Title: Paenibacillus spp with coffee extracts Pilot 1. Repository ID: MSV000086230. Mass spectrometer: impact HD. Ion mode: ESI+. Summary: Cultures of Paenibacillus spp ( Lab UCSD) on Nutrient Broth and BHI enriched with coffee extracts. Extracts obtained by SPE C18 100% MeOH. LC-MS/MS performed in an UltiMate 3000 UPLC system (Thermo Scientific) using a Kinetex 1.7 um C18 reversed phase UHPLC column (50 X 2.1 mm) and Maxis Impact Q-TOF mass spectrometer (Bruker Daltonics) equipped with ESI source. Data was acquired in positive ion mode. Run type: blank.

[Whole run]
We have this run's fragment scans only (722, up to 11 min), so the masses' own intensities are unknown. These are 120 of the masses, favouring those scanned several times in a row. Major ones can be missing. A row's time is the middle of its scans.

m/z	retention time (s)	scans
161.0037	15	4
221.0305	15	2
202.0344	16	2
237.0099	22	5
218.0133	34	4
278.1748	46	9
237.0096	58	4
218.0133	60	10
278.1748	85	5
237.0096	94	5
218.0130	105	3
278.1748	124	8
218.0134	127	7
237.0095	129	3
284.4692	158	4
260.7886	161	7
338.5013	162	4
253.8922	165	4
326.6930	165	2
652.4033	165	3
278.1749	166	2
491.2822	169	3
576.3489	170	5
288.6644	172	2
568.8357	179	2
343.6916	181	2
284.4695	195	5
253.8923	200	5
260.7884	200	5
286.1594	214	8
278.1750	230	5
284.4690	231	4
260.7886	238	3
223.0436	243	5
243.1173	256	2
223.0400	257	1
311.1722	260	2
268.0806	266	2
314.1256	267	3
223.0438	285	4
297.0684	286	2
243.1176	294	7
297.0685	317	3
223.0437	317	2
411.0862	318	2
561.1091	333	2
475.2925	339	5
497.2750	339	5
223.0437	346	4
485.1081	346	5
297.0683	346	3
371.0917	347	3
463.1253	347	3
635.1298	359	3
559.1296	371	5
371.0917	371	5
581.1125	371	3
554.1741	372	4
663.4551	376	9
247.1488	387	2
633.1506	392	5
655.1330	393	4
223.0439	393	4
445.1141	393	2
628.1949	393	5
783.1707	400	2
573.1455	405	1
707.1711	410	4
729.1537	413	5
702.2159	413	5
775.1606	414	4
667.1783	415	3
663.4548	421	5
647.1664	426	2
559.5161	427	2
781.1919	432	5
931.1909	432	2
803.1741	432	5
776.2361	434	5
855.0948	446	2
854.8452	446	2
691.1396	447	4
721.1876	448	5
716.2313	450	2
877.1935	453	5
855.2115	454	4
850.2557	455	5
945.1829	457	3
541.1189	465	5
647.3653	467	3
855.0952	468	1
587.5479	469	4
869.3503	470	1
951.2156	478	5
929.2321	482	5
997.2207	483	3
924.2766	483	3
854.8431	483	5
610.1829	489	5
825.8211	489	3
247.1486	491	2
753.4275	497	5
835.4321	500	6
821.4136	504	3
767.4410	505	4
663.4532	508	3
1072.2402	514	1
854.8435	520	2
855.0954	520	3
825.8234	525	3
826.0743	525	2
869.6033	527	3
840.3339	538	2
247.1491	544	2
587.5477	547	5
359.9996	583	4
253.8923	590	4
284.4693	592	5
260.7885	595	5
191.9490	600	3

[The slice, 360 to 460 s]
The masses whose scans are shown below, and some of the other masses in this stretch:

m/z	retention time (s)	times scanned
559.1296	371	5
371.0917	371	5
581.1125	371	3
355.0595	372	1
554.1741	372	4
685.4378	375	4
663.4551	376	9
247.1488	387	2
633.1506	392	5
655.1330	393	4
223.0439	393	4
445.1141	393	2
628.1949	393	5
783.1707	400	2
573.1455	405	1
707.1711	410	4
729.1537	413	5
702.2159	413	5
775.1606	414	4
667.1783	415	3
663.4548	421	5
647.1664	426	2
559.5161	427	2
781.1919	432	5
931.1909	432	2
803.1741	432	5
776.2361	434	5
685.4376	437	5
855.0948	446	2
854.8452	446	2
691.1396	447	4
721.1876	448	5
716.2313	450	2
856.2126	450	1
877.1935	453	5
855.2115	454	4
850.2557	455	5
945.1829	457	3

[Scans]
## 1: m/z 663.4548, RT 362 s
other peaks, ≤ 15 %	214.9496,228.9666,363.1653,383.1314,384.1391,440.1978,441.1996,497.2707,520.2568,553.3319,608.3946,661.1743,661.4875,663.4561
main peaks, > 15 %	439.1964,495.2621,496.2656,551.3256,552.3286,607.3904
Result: Best ion formula, uncertain: C42H64O4P+. This spectrum alone may not be enough to confirm it.

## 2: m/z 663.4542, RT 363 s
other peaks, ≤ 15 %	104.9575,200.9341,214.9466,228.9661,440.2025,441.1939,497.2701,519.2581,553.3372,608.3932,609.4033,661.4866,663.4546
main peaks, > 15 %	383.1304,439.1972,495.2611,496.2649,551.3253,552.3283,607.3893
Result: Best ion formula, uncertain: C42H64O4P+. This spectrum alone may not be enough to confirm it.

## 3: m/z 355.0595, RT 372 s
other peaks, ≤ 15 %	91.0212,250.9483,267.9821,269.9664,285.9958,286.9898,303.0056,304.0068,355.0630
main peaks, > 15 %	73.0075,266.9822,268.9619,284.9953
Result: Formula candidates: C14H15N2O7S+, score 0.44.

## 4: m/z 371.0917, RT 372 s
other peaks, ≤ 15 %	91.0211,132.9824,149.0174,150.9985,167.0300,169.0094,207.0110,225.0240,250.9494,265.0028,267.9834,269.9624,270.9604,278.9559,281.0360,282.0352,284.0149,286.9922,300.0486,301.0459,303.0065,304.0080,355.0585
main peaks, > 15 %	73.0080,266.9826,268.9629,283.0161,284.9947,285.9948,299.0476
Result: Probably not a sample metabolite as such: iron adduct ion, FeC14H23N2O6+. A better scan would help confirm this.

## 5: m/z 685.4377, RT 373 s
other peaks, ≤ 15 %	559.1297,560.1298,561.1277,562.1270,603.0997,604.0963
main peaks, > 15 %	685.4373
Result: Best ion formula, uncertain: C42H63NaO4P+. Another ion of the same compound would help confirm this.

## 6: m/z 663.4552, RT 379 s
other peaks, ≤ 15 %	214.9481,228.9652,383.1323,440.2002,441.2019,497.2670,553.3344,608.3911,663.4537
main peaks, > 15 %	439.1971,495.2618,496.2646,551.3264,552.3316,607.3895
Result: Best ion formula, uncertain: C42H64O4P+. This spectrum alone may not be enough to confirm it.

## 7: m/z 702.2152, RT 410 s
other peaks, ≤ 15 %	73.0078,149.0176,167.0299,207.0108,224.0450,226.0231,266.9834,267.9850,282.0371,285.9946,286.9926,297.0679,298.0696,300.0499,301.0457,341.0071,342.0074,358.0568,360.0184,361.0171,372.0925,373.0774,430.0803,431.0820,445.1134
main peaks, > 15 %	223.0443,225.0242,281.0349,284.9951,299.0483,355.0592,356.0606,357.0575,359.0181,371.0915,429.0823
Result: Formula candidates: C32H36N3O15+, score 0.10.

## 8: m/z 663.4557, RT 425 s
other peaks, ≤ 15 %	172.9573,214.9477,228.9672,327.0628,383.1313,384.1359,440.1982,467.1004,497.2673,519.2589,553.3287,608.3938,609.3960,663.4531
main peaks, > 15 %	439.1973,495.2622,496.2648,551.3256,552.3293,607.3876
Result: Best ion formula, uncertain: C42H64O4P+. This spectrum alone may not be enough to confirm it.

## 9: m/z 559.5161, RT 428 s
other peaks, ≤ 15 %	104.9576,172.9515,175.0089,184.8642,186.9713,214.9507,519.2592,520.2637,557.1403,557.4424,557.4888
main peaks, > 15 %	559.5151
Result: Reads as inorganic or metal-containing ion. A better scan would help confirm this.

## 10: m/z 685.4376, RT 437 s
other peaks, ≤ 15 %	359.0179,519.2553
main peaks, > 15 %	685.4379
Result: Best ion formula, uncertain: C42H63NaO4P+. Another ion of the same compound would help confirm this.

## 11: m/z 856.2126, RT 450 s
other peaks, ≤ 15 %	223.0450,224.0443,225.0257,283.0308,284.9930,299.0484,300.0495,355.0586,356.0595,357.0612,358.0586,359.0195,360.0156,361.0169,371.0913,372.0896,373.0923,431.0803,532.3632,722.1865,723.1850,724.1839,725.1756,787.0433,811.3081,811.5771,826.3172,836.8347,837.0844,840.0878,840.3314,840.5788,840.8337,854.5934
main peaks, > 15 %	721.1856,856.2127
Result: Best ion formula, uncertain: C42H40NaO18+. What was isolated is the M+1 isotope of that ion.

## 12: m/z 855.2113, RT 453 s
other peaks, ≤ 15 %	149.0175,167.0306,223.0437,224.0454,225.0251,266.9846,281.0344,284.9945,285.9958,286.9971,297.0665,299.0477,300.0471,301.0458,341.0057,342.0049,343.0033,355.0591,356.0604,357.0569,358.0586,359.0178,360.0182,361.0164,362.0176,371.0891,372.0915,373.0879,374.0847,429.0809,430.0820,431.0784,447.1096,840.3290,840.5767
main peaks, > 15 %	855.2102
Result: Best ion formula, uncertain: C42H40NaO18+. A better scan would help confirm this.
Peak formulas, by exact mass: m/z 855.2102 C42H40NaO18+ (precursor); m/z 431.0784 C15H20NaO13+; m/z 373.0879 C17H18NaO8+; m/z 371.0891 C21H16NaO5+; m/z 361.0164 C14H10NaO10+; m/z 357.0569 C16H14NaO8+; m/z 301.0458 C17H10NaO4+; m/z 300.0471 C12H12O9+•; m/z 225.0251 C6H9O9+; m/z 224.0454 C12H9NaO3+•; m/z 223.0437 C7H11O8+; m/z 167.0306 C6H8NaO4+

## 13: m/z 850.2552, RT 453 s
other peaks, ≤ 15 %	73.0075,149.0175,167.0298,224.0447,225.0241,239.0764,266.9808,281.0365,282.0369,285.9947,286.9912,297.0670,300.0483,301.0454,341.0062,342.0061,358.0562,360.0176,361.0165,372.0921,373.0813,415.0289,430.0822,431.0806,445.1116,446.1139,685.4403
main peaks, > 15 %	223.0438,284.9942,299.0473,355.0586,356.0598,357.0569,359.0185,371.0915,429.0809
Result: Best ion formula, uncertain: C42H44NO18+. Another ion of the same compound would help confirm this.
Peak formulas, by exact mass: m/z 445.1116 C22H21O10+; m/z 431.0806 C17H19O13+; m/z 429.0809 C21H17O10+; m/z 415.0289 C19H11O11+; m/z 371.0915 C23H15O5+; m/z 360.0176 C9H12O15+•; m/z 358.0562 C17H12NO8+; m/z 239.0764 C8H15O8+; m/z 225.0241 C6H9O9+; m/z 223.0438 C7H11O8+

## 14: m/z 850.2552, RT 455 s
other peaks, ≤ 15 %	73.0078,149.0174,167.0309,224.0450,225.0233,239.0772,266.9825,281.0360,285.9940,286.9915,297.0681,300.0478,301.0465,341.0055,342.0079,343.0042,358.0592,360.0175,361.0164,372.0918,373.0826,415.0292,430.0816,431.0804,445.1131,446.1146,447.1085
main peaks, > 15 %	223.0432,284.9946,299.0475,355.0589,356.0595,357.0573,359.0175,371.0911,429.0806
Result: Best ion formula, uncertain: C42H44NO18+. Another ion of the same compound would help confirm this.
Peak formulas, by exact mass: m/z 445.1131 C22H21O10+; m/z 431.0804 C17H19O13+; m/z 429.0806 C21H17O10+; m/z 415.0292 C19H11O11+; m/z 371.0911 C23H15O5+; m/z 360.0175 C9H12O15+•; m/z 225.0233 C6H9O9+

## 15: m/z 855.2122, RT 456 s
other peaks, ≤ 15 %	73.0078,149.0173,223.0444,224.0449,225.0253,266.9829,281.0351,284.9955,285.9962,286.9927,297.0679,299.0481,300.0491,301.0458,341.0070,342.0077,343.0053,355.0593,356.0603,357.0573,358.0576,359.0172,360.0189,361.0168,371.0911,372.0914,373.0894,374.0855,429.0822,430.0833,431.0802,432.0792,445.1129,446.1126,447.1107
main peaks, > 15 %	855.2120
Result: Best ion formula, uncertain: C42H40NaO18+. A better scan would help confirm this.
Peak formulas, by exact mass: m/z 855.2120 C42H40NaO18+ (precursor); m/z 447.1107 C16H24NaO13+; m/z 445.1129 C22H21O10+; m/z 429.0822 C21H17O10+; m/z 373.0894 C17H18NaO8+; m/z 371.0911 C23H15O5+; m/z 361.0168 C14H10NaO10+; m/z 357.0573 C16H14NaO8+; m/z 343.0053 C14H8NaO9+; m/z 342.0077 C9H10O14+•; m/z 301.0458 C17H10NaO4+; m/z 300.0491 C12H12O9+•; m/z 285.9962 C10H6O10+•; m/z 223.0444 C7H11O8+

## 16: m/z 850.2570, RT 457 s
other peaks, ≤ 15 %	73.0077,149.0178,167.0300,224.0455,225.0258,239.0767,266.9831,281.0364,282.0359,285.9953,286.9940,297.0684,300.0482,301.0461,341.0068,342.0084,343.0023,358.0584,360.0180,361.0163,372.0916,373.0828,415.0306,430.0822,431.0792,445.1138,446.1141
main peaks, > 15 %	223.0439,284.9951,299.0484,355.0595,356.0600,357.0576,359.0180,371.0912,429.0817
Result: Best ion formula, uncertain: C42H44NO18+. Another ion of the same compound would help confirm this.
Peak formulas, by exact mass: m/z 445.1138 C22H21O10+; m/z 429.0817 C21H17O10+; m/z 415.0306 C19H11O11+; m/z 371.0912 C23H15O5+; m/z 360.0180 C12H10NO12+; m/z 300.0482 C12H12O9+•; m/z 284.9951 C6H7NO12+•; m/z 239.0767 C8H15O8+; m/z 223.0439 C7H11O8+

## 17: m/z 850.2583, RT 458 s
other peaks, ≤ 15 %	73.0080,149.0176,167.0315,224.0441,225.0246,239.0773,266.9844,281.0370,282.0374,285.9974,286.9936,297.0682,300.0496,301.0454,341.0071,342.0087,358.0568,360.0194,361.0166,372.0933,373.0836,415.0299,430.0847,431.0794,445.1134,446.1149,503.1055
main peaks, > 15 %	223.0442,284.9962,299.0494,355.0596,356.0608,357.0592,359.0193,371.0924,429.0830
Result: Best ion formula, uncertain: C42H44NO18+. Another ion of the same compound would help confirm this.
Peak formulas, by exact mass: m/z 446.1149 C14H24NO15+; m/z 445.1134 C22H21O10+; m/z 429.0830 C21H17O10+; m/z 415.0299 C19H11O11+; m/z 371.0924 C23H15O5+; m/z 360.0194 C12H10NO12+; m/z 357.0592 C18H13O8+; m/z 300.0496 C15H10NO6+; m/z 284.9962 C6H7NO12+•; m/z 225.0246 C6H9O9+; m/z 223.0442 C7H11O8+

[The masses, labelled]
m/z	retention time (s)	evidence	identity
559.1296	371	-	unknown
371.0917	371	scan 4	probably an iron adduct ion
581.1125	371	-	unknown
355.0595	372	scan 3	unknown
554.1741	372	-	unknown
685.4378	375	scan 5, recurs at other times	tentatively C42H63NaO4P+ (perhaps background, or a peak's tail)
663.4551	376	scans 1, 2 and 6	tentatively C42H64O4P+
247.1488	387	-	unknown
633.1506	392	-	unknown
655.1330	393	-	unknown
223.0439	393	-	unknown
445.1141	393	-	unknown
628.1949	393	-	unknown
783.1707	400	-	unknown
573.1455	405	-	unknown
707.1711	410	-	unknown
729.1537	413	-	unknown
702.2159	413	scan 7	unknown
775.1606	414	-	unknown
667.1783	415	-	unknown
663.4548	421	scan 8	tentatively C42H64O4P+
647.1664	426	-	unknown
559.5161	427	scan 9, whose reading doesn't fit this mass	unknown
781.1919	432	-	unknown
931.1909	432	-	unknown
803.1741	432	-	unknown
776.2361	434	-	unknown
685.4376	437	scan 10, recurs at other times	tentatively C42H63NaO4P+ (perhaps background, or a peak's tail)
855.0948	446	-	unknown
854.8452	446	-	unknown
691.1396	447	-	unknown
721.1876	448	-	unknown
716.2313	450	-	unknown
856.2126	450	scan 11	perhaps an isotope peak of C42H40NaO18+
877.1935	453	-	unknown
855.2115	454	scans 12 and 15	tentatively C42H40NaO18+
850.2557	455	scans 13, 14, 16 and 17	tentatively C42H44NO18+
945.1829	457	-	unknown